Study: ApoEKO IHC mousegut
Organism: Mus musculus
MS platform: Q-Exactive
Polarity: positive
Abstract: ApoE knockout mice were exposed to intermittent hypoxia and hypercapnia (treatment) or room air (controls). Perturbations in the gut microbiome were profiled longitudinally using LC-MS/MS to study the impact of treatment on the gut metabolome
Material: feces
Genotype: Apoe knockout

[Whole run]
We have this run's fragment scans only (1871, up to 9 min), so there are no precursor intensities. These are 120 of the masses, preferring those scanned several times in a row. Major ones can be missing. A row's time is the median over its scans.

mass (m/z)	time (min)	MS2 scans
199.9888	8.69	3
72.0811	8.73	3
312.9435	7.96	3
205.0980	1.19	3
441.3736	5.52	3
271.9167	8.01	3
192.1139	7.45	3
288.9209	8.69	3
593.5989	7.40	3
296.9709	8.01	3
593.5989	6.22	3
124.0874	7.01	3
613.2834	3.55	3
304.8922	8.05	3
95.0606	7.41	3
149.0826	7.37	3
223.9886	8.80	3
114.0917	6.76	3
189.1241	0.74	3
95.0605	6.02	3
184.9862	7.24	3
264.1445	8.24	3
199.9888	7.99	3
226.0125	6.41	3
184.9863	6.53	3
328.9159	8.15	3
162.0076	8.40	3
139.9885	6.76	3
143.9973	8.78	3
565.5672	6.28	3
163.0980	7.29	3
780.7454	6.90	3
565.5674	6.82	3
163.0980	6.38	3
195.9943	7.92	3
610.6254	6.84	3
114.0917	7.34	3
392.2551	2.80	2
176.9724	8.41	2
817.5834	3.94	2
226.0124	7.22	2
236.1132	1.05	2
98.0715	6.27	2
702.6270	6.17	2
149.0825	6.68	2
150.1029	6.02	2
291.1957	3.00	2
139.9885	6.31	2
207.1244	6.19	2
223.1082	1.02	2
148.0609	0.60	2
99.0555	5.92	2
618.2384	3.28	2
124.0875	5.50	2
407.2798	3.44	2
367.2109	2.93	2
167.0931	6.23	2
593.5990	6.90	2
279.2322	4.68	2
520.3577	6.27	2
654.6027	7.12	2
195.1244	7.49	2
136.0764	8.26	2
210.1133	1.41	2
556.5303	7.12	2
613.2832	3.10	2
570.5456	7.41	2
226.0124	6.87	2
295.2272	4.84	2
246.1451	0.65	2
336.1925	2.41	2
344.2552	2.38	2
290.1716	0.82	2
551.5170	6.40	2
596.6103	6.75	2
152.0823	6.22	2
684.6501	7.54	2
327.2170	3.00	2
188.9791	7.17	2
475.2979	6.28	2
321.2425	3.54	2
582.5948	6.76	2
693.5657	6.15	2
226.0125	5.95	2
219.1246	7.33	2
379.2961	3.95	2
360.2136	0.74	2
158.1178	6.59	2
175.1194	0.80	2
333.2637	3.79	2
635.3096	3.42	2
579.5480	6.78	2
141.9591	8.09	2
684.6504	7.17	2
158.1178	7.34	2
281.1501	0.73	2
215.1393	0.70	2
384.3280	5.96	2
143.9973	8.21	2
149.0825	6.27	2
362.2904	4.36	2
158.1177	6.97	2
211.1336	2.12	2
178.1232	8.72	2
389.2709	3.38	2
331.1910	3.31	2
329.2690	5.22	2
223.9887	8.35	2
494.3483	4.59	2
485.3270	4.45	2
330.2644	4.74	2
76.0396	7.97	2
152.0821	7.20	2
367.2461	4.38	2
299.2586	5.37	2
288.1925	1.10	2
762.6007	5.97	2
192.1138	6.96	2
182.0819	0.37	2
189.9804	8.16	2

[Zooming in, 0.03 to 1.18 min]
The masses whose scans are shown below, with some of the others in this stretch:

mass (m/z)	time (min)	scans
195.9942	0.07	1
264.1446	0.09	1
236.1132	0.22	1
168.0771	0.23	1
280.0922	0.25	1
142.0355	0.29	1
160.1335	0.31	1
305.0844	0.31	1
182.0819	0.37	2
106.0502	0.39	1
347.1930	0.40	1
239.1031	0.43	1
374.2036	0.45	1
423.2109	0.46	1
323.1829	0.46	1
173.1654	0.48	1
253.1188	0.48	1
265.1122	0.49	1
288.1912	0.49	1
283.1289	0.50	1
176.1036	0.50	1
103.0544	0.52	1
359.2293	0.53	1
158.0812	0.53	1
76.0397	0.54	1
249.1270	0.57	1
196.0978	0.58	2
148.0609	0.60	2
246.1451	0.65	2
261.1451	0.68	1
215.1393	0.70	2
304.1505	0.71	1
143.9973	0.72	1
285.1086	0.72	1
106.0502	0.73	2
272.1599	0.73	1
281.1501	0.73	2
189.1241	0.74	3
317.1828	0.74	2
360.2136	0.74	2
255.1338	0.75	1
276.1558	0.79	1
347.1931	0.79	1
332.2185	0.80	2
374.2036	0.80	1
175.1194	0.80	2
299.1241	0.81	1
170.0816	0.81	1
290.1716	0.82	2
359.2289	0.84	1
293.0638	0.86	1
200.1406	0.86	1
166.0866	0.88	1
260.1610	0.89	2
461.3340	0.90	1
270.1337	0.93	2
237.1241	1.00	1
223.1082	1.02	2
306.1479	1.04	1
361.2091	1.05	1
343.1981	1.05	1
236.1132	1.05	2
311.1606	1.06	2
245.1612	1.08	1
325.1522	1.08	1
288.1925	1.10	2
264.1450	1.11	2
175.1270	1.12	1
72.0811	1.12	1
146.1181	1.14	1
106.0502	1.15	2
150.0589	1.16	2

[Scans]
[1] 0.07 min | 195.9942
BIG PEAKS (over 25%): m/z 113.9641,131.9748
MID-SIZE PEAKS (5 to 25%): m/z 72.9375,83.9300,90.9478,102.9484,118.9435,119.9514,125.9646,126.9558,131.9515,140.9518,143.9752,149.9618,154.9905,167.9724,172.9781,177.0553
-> Reads as inorganic or metal-containing ion. (p = 0.80)

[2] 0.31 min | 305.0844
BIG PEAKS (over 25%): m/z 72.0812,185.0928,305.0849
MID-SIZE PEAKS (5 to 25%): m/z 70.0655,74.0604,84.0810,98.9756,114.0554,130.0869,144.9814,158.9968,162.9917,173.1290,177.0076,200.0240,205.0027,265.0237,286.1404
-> Low-mass fragments fit 130.0869 C6H12NO2+, 114.0554 C5H8NO2+, 84.0810 C5H10N+, 74.0604 C3H8NO+, 72.0812 C4H10N+, 70.0655 C4H8N+. No confident formula. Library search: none.

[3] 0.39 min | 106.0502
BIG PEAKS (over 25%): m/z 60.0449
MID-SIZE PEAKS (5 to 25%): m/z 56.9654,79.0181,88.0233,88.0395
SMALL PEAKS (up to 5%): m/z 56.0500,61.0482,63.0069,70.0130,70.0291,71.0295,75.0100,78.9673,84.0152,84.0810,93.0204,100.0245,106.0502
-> The ion is C3H8NO3+. (p = 1.00). Likely class: Carboxylic acids and derivatives. May be an in-source fragment.
Peak formulas, by exact mass: 60.0449: C2H6NO+; 88.0395: C3H6NO2+; 106.0502: precursor

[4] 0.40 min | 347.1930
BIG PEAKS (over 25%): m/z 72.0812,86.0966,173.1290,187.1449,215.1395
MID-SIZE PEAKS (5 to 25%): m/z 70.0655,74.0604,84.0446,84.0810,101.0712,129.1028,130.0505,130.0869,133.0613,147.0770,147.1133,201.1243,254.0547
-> C14H27N4O6+; most likely C14H26N4O6 as [M+H]+. No structure assigned. (p = 0.99).
Peak formulas, by exact mass: 70.0655: C4H8N+; 72.0812: C4H10N+; 74.0604: C3H8NO+; 84.0446: C4H6NO+; 84.0810: C5H10N+; 86.0966: C5H12N+; 101.0712: C4H9N2O+; 129.1028: C6H13N2O+; 130.0505: C5H8NO3+; 130.0869: C6H12NO2+; 133.0613: C4H9N2O3+; 147.0770: C5H11N2O3+; 147.1133: C6H15N2O2+; 173.1290: C8H17N2O2+; 187.1449: C9H19N2O2+; 201.1243: C9H17N2O3+; 215.1395: C10H19N2O3+

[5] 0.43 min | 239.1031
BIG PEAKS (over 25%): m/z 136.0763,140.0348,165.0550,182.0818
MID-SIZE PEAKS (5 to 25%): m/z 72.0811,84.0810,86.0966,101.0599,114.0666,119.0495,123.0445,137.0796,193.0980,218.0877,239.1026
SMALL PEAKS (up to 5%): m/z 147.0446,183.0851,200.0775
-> Level 3: C11H14N2O4 | [M+H]+ | Gly-Tyr or isomer | NCC(=O)NC(Cc1ccc(O)cc1)C(=O)O. Belongs to Organic acids and derivatives / Carboxylic acids and derivatives.
Peak formulas, by exact mass: 72.0811: C4H10N+; 84.0810: C5H10N+; 86.0966: C5H12N+; 119.0495: C8H7O+; 123.0445: C7H7O2+; 136.0763: C8H10NO+; 140.0348: C6H6NO3+; 147.0446: C9H7O2+; 165.0550: C9H9O3+; 182.0818: C9H12NO3+; 193.0980: C10H13N2O2+; 239.1026: precursor

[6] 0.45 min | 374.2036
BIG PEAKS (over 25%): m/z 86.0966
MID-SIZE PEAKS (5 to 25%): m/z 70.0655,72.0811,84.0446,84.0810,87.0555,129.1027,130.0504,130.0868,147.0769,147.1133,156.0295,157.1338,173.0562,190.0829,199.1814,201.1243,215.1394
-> C15H28N5O6+; most likely C15H27N5O6 as [M+H]+. No structure assigned. (p = 0.98). Likely class: Polypeptides.
Peak formulas, by exact mass: 70.0655: C4H8N+; 72.0811: C4H10N+; 84.0446: C4H6NO+; 84.0810: C5H10N+; 86.0966: C5H12N+; 87.0555: C3H7N2O+; 129.1027: C6H13N2O+; 130.0504: C5H8NO3+; 130.0868: C6H12NO2+; 147.0769: C5H11N2O3+; 147.1133: C6H15N2O2+; 156.0295: C6H6NO4+; 157.1338: C8H17N2O+; 173.0562: C6H9N2O4+; 190.0829: C6H12N3O4+; 199.1814: C11H23N2O+; 201.1243: C9H17N2O3+; 215.1394: C10H19N2O3+

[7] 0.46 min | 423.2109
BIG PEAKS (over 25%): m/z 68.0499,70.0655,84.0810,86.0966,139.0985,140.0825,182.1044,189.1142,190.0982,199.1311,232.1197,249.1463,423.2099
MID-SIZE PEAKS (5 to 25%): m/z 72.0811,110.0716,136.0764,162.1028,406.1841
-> Losses from the precursor: NH3 to 406.1841. Low-mass fragments fit 162.1028 C9H12N3+, 140.0825 C6H10N3O+, 139.0985 C6H11N4+, 136.0764 C8H10NO+, 110.0716 C5H8N3+, 86.0966 C5H12N+, 84.0810 C5H10N+, 72.0811 C4H10N+, 70.0655 C4H8N+, 68.0499 C4H6N+. Formula candidates: C17H27N8O5+, score 0.29. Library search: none.

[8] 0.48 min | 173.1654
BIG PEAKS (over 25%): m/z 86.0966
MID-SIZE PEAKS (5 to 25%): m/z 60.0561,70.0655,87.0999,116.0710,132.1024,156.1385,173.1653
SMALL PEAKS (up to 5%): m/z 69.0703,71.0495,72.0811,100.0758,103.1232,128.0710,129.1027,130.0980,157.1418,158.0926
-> C9H21N2O+; most likely C9H20N2O as [M+H]+. No structure assigned. (p = 0.98). Likely class: Carboximidic acids and derivatives.
Peak formulas, by exact mass: 70.0655: C4H8N+; 72.0811: C4H10N+; 86.0966: C5H12N+; 100.0758: C5H10NO+; 156.1385: C9H18NO+; 173.1653: precursor

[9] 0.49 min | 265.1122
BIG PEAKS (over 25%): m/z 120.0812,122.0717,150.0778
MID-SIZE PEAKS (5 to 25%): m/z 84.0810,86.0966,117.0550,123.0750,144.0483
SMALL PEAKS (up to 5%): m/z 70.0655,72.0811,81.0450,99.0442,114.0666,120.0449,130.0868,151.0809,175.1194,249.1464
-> The ion is C12H17N4OS+. (p = 1.00). Likely class: Diazines.
Peak formulas, by exact mass: 70.0655: C4H8N+; 72.0811: C4H10N+; 84.0810: C5H10N+; 86.0966: C5H12N+; 114.0666: C4H8N3O+; 120.0449: C7H6NO+; 120.0812: C8H10N+; 122.0717: C6H8N3+; 144.0483: C6H10NOS+

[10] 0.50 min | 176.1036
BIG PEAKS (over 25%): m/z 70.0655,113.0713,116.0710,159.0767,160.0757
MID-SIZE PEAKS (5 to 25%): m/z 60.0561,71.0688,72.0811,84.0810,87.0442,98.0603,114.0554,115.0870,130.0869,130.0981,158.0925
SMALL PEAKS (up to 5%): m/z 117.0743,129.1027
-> Formula C6H13N3O3, ion [M+H]+. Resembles Citrulline (NC(=O)NCCCC(N)C(=O)O) but not peak for peak; possibly an isomer.
Peak formulas, by exact mass: 70.0655: C4H8N+; 113.0713: C5H9N2O+; 114.0554: C5H8NO2+; 115.0870: C5H11N2O+; 116.0710: C5H10NO2+; 130.0981: C5H12N3O+; 159.0767: C6H11N2O3+

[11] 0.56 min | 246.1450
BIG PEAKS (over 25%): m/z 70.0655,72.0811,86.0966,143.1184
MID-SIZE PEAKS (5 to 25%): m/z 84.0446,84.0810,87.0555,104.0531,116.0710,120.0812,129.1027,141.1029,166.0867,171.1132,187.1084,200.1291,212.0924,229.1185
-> C10H20N3O4+; most likely C10H19N3O4 as [M+H]+. No structure assigned. (p = 0.99). Likely class: Carboxylic acids and derivatives.
Candidates for C10H19N3O4 [M+H]+, with the chance of each: Gly-Leu-Gly, CC(C)CC(NC(=O)CN)C(=O)NCC(=O)O (0.10); Gly-Ile-Gly, CCC(C)C(NC(=O)CN)C(=O)NCC(=O)O (0.06); other (0.84)
Peak formulas, by exact mass: 70.0655: C4H8N+; 72.0811: C4H10N+; 84.0446: C4H6NO+; 84.0810: C5H10N+; 86.0966: C5H12N+; 87.0555: C3H7N2O+; 116.0710: C5H10NO2+; 120.0812: C8H10N+; 129.1027: C6H13N2O+; 141.1029: C7H13N2O+; 143.1184: C7H15N2O+; 166.0867: C9H12NO2+; 171.1132: C8H15N2O2+; 187.1084: C8H15N2O3+; 229.1185: C10H17N2O4+

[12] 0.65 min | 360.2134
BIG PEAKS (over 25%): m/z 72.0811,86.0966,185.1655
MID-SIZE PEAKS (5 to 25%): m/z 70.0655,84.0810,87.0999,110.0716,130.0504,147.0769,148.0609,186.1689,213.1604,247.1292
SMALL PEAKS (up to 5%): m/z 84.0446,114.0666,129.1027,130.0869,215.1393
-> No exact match. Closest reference: Leu-Glu, CC(C)CC(N)C(=O)NC(CCC(=O)O)C(=O)O ([M+H]+ 261.1445), shifted by +99.0684 (+C5H9NO). 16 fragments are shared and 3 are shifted. Likely C16H29N3O6, observed as [M+H]+. Treat the relationship as a lead only.
Peak formulas, by exact mass: 70.0655: C4H8N+; 72.0811: C4H10N+; 84.0446: C4H6NO+; 84.0810: C5H10N+; 86.0966: C5H12N+; 110.0716: C5H8N3+; 129.1027: C6H13N2O+; 130.0504: C5H8NO3+; 130.0869: C6H12NO2+; 147.0769: C5H11N2O3+; 148.0609: C5H10NO4+; 185.1655: C10H21N2O+; 215.1393: C10H19N2O3+; 247.1292: C10H19N2O5+

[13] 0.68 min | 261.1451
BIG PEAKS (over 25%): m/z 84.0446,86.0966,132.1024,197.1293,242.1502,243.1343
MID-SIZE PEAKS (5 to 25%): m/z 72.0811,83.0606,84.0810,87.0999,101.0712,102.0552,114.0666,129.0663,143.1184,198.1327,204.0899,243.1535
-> C11H21N2O5+; most likely C11H20N2O5 as [M+H]+. No structure assigned. (p = 0.96). Likely class: Carboxylic acids and derivatives.
Candidates for C11H20N2O5 [M+H]+, with the chance of each: glutamylisoleucine, CCC(C)C(NC(=O)C(N)CCC(=O)O)C(=O)O (0.43); Glu-Leu, CC(C)CC(NC(=O)C(N)CCC(=O)O)C(=O)O (0.03); gamma-Glu-Ile, CCC(C)C(NC(=O)CCC(N)C(=O)O)C(=O)O (0.03); other (0.51)
Peak formulas, by exact mass: 72.0811: C4H10N+; 83.0606: C4H7N2+; 84.0446: C4H6NO+; 84.0810: C5H10N+; 86.0966: C5H12N+; 101.0712: C4H9N2O+; 102.0552: C4H8NO2+; 129.0663: C5H9N2O2+; 132.1024: C6H14NO2+; 143.1184: C7H15N2O+; 197.1293: C10H17N2O2+; 243.1343: C11H19N2O4+

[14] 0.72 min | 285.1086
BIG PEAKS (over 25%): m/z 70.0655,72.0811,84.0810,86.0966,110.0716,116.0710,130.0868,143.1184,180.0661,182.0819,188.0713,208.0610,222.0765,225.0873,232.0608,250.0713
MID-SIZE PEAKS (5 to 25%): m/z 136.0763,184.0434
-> The ion is C12H17N2O6+. (p = 0.99).
Peak formulas, by exact mass: 70.0655: C4H8N+; 72.0811: C4H10N+; 84.0810: C5H10N+; 86.0966: C5H12N+; 116.0710: C5H10NO2+; 130.0868: C6H12NO2+; 136.0763: C8H10NO+; 180.0661: C9H10NO3+; 182.0819: C9H12NO3+; 188.0713: C11H10NO2+; 208.0610: C10H10NO4+; 222.0765: C11H12NO4+; 225.0873: C10H13N2O4+; 232.0608: C12H10NO4+; 250.0713: C12H12NO5+

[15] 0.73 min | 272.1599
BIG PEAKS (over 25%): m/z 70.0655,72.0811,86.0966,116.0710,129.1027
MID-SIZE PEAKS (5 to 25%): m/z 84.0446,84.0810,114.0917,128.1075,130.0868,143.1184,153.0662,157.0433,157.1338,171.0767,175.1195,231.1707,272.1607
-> C12H22N3O4+; most likely C12H21N3O4 as [M+H]+. No structure assigned. (p = 0.94). Likely class: Carboxylic acids and derivatives.
Candidates for C12H21N3O4 [M+H]+, with the chance of each: Gly-Val-Pro, CC(C)C(NC(=O)CN)C(=O)N1CCCC1C(=O)O (0.28); other (0.72)
Peak formulas, by exact mass: 70.0655: C4H8N+; 72.0811: C4H10N+; 84.0446: C4H6NO+; 84.0810: C5H10N+; 86.0966: C5H12N+; 114.0917: C6H12NO+; 116.0710: C5H10NO2+; 128.1075: C7H14NO+; 129.1027: C6H13N2O+; 130.0868: C6H12NO2+; 143.1184: C7H15N2O+; 153.0662: C7H9N2O2+; 157.1338: C8H17N2O+; 171.0767: C7H11N2O3+; 272.1607: precursor

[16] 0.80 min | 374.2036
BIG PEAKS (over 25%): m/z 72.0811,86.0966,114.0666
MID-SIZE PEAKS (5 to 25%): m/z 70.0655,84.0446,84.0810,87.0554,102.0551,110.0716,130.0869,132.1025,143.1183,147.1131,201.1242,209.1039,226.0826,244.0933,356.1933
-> C15H28N5O6+; most likely C15H27N5O6 as [M+H]+. No structure assigned. (p = 0.96).
Peak formulas, by exact mass: 70.0655: C4H8N+; 72.0811: C4H10N+; 84.0446: C4H6NO+; 84.0810: C5H10N+; 86.0966: C5H12N+; 87.0554: C3H7N2O+; 102.0551: C4H8NO2+; 110.0716: C5H8N3+; 114.0666: C4H8N3O+; 130.0869: C6H12NO2+; 132.1025: C6H14NO2+; 143.1183: C7H15N2O+; 147.1131: C6H15N2O2+; 201.1242: C9H17N2O3+; 209.1039: C9H13N4O2+; 226.0826: C9H12N3O4+; 244.0933: C9H14N3O5+; 356.1933: C15H26N5O5+

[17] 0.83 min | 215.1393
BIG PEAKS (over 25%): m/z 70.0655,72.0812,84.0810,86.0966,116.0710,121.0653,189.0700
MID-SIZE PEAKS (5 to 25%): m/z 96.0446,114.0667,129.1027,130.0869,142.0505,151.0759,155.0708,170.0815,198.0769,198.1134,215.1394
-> C10H19N2O3+; most likely C10H18N2O3 as [M+H]+. No structure assigned. (p = 0.96). Likely class: Carboxylic acids and derivatives.
Peak formulas, by exact mass: 70.0655: C4H8N+; 72.0812: C4H10N+; 84.0810: C5H10N+; 86.0966: C5H12N+; 96.0446: C5H6NO+; 116.0710: C5H10NO2+; 121.0653: C8H9O+; 129.1027: C6H13N2O+; 130.0869: C6H12NO2+; 142.0505: C6H8NO3+; 151.0759: C9H11O2+; 155.0708: C8H11O3+; 170.0815: C8H12NO3+; 198.1134: C10H16NO3+; 215.1394: precursor

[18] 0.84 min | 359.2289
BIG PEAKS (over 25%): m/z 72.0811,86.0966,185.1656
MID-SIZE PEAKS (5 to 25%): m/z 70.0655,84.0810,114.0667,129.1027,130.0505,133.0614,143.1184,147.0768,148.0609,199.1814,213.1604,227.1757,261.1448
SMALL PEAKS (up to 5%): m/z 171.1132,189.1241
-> C16H31N4O5+; most likely C16H30N4O5 as [M+H]+. No structure assigned. (p = 0.98). Likely class: Polypeptides.
Peak formulas, by exact mass: 70.0655: C4H8N+; 72.0811: C4H10N+; 84.0810: C5H10N+; 86.0966: C5H12N+; 114.0667: C4H8N3O+; 129.1027: C6H13N2O+; 130.0505: C5H8NO3+; 133.0614: C4H9N2O3+; 143.1184: C7H15N2O+; 147.0768: C5H11N2O3+; 148.0609: C5H10NO4+; 171.1132: C8H15N2O2+; 185.1656: C10H21N2O+; 189.1241: C8H17N2O3+; 199.1814: C11H23N2O+; 213.1604: C11H21N2O2+; 227.1757: C12H23N2O2+; 261.1448: C11H21N2O5+

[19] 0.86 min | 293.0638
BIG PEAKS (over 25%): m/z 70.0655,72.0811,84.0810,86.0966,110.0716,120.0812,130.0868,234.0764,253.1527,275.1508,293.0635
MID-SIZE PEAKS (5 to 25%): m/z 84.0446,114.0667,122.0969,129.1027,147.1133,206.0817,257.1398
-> Low-mass fragments fit 130.0868 C6H12NO2+, 129.1027 C6H13N2O+, 114.0667 C4H8N3O+, 110.0716 C5H8N3+, 86.0966 C5H12N+, 84.0810 C5H10N+, 84.0446 C4H6NO+, 72.0811 C4H10N+, 70.0655 C4H8N+. No confident formula. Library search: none.

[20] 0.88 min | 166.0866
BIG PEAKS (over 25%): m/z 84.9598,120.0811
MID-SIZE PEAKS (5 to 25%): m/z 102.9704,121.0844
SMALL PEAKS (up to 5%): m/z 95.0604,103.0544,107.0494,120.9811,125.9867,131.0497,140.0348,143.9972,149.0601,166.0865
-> The ion is C9H12NO2+. May be an in-source fragment. (p = 1.00).
Peak formulas, by exact mass: 120.0811: C8H10N+; 166.0865: precursor

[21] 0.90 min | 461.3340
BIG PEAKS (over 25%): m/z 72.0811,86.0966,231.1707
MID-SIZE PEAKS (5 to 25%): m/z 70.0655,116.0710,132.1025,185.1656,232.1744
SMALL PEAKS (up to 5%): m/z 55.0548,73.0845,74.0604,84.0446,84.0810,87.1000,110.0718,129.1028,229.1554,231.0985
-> The ion is C22H45N4O6+. (p = 0.98). Likely class: Carboxylic acids and derivatives.
Peak formulas, by exact mass: 70.0655: C4H8N+; 72.0811: C4H10N+; 74.0604: C3H8NO+; 84.0810: C5H10N+; 86.0966: C5H12N+; 116.0710: C5H10NO2+; 132.1025: C6H14NO2+; 185.1656: C10H21N2O+; 231.1707: C11H23N2O3+

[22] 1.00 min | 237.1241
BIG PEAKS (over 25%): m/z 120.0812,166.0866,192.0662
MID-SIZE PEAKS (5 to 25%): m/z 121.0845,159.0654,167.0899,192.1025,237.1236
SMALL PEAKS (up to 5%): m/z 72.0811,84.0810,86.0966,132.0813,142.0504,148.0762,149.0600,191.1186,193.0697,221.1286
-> The ion is C12H17N2O3+. (p = 1.00). Likely class: Carboxylic acids and derivatives.
Candidates for C12H16N2O3 [M+H]+, with the chance of each: Ala-phe, CC(N)C(=O)NC(Cc1ccccc1)C(=O)O (0.29); 2-(ethylcarbamoylamino)-3-phenylpropanoic acid, CCNC(=O)NC(Cc1ccccc1)C(=O)O (0.08); beta-Ala-Phe, NCCC(=O)NC(Cc1ccccc1)C(=O)O (0.03); other (0.60)
Peak formulas, by exact mass: 86.0966: C5H12N+; 120.0812: C8H10N+; 166.0866: C9H12NO2+; 191.1186: C11H15N2O+; 192.0662: C10H10NO3+; 192.1025: C11H14NO2+; 237.1236: precursor

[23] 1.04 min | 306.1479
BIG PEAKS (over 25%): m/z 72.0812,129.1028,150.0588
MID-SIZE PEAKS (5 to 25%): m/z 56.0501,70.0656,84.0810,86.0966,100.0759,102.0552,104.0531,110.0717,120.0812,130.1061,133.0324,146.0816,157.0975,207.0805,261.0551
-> C12H24N3O4S+; most likely C12H23N3O4S as [M+H]+. No structure assigned. (p = 0.97). Likely class: Carboxylic acids and derivatives.
Candidates for C12H23N3O4S [M+H]+, with the chance of each: Val-Gly-Met, CSCCC(NC(=O)CNC(=O)C(N)C(C)C)C(=O)O (0.23); Gly-Val-Met, CSCCC(NC(=O)C(NC(=O)CN)C(C)C)C(=O)O (0.10); other (0.67)
Peak formulas, by exact mass: 56.0501: C3H6N+; 70.0656: C4H8N+; 72.0812: C4H10N+; 84.0810: C5H10N+; 86.0966: C5H12N+; 100.0759: C5H10NO+; 102.0552: C4H8NO2+; 104.0531: C4H10NS+; 110.0717: C5H8N3+; 120.0812: C8H10N+; 129.1028: C6H13N2O+; 133.0324: C5H9O2S+; 146.0816: C6H12NO3+; 150.0588: C5H12NO2S+; 157.0975: C7H13N2O2+; 207.0805: C7H15N2O3S+

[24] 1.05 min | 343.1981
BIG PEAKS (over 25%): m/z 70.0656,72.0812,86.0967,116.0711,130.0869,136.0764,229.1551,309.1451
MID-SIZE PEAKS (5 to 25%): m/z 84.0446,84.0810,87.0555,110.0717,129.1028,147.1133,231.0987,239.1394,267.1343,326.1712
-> C15H27N4O5+; most likely C15H26N4O5 as [M+H]+. No structure assigned. (p = 0.96).
Peak formulas, by exact mass: 70.0656: C4H8N+; 72.0812: C4H10N+; 84.0446: C4H6NO+; 84.0810: C5H10N+; 86.0967: C5H12N+; 87.0555: C3H7N2O+; 110.0717: C5H8N3+; 116.0711: C5H10NO2+; 129.1028: C6H13N2O+; 130.0869: C6H12NO2+; 136.0764: C8H10NO+; 147.1133: C6H15N2O2+; 229.1551: C11H21N2O3+; 231.0987: C9H15N2O5+; 239.1394: C12H19N2O3+; 267.1343: C13H19N2O4+; 326.1712: C15H24N3O5+

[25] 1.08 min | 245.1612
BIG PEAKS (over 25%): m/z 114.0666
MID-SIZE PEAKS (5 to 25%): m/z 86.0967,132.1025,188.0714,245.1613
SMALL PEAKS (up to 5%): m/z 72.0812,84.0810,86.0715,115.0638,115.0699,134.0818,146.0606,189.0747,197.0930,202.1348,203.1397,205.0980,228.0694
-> C10H21N4O3+; most likely C10H20N4O3 as [M+H]+. No structure assigned. (p = 0.96). Likely class: Carboxylic acids and derivatives.
Candidates for C10H20N4O3 [M+H]+, with the chance of each: CCC(C)C(NC(=O)CN(C)C(=N)N)C(=O)O (0.11); CC(C)CC(NC(=O)CN(C)C(=N)N)C(=O)O (0.10); other (0.79)
Peak formulas, by exact mass: 86.0967: C5H12N+; 114.0666: C4H8N3O+; 132.1025: C6H14NO2+; 245.1613: precursor

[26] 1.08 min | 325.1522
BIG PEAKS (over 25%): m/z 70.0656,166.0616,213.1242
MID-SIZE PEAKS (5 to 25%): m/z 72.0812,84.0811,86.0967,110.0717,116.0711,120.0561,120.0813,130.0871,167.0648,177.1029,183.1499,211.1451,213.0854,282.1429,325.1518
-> Tentative composition C14H21N4O5+. (p = 0.66).
Peak formulas, by exact mass: 70.0656: C4H8N+; 72.0812: C4H10N+; 84.0811: C5H10N+; 86.0967: C5H12N+; 110.0717: C5H8N3+; 116.0711: C5H10NO2+; 120.0561: C6H6N3+; 120.0813: C8H10N+; 130.0871: C6H12NO2+; 166.0616: C7H8N3O2+; 177.1029: C10H13N2O+; 183.1499: C10H19N2O+; 211.1451: C11H19N2O2+; 213.1242: C10H17N2O3+; 325.1518: precursor

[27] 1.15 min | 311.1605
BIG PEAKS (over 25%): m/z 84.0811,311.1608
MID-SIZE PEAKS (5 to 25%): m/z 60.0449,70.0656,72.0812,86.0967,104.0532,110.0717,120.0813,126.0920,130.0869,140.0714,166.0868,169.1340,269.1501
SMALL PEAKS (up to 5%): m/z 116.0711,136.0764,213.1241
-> Tentative composition C15H23N2O5+. (p = 0.72).
Peak formulas, by exact mass: 60.0449: C2H6NO+; 70.0656: C4H8N+; 72.0812: C4H10N+; 84.0811: C5H10N+; 86.0967: C5H12N+; 116.0711: C5H10NO2+; 120.0813: C8H10N+; 126.0920: C7H12NO+; 130.0869: C6H12NO2+; 136.0764: C8H10NO+; 140.0714: C7H10NO2+; 166.0868: C9H12NO2+; 169.1340: C9H17N2O+; 213.1241: C10H17N2O3+; 269.1501: C13H21N2O4+; 311.1608: precursor

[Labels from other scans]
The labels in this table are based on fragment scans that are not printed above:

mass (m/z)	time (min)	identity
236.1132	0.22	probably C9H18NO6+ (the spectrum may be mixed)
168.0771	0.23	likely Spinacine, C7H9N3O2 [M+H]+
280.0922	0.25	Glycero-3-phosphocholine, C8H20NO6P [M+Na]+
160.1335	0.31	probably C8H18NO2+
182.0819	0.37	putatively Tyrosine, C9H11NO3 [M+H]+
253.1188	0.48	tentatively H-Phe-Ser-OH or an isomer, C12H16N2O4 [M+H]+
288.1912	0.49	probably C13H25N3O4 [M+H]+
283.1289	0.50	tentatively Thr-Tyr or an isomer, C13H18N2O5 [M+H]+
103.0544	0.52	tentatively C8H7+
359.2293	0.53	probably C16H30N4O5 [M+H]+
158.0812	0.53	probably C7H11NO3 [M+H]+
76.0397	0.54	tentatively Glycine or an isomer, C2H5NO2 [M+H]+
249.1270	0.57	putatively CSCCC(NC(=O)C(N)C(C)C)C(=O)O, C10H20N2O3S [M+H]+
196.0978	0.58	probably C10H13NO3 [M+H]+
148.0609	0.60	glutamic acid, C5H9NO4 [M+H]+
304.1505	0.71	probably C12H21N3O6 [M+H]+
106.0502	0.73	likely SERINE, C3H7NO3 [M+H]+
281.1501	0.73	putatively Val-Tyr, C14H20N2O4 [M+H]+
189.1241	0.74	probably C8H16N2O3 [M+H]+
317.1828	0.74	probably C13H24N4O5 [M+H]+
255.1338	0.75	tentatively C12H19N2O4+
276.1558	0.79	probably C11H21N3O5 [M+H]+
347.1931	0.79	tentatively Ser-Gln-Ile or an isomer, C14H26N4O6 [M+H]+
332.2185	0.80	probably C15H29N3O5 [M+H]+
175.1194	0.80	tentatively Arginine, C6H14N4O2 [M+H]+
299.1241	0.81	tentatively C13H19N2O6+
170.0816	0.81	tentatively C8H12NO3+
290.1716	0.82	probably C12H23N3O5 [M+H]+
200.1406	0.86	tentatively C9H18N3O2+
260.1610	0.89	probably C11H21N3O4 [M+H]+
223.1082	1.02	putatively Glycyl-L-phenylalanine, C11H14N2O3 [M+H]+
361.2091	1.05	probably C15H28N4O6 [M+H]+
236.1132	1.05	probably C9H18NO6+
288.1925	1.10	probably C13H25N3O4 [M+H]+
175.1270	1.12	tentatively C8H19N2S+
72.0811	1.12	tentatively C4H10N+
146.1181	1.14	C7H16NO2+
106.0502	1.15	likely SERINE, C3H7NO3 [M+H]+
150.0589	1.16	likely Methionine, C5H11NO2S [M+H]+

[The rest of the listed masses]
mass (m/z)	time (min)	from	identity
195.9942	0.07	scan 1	probably an inorganic or metal-containing ion
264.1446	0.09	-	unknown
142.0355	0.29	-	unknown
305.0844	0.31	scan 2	unknown
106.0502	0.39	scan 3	C3H8NO3+
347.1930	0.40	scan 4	probably C14H26N4O6 [M+H]+
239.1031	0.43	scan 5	tentatively Gly-Tyr or an isomer, C11H14N2O4 [M+H]+
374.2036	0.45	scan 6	probably C15H27N5O6 [M+H]+
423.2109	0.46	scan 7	unknown
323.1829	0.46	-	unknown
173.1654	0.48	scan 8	probably C9H20N2O [M+H]+
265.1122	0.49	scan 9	C12H17N4OS+
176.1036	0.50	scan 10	tentatively Citrulline or an isomer, C6H13N3O3 [M+H]+
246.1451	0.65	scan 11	probably C10H19N3O4 [M+H]+
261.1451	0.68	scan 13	probably C11H20N2O5 [M+H]+
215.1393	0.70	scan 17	probably C10H18N2O3 [M+H]+
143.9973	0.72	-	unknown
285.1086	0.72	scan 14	C12H17N2O6+
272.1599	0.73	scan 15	probably C12H21N3O4 [M+H]+
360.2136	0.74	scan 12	probably C16H29N3O6 [M+H]+
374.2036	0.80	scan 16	probably C15H27N5O6 [M+H]+
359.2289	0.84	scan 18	probably C16H30N4O5 [M+H]+
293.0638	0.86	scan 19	unknown
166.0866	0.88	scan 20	C9H12NO2+
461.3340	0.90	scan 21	C22H45N4O6+
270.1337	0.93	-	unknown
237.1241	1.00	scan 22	C12H17N2O3+
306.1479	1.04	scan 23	probably C12H23N3O4S [M+H]+
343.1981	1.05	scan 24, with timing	probably [M+H-H2O]+ of the molecule that gives 361.2091 (C15H28N4O6)
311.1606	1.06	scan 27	tentatively C15H23N2O5+
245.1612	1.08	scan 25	probably C10H20N4O3 [M+H]+
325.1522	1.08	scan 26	tentatively C14H21N4O5+
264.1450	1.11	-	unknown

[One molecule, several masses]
- At 1.05 min, 2 masses probably come from one molecule, C15H28N4O6: 361.2091 [M+H]+ and 343.1981 [M+H-H2O]+.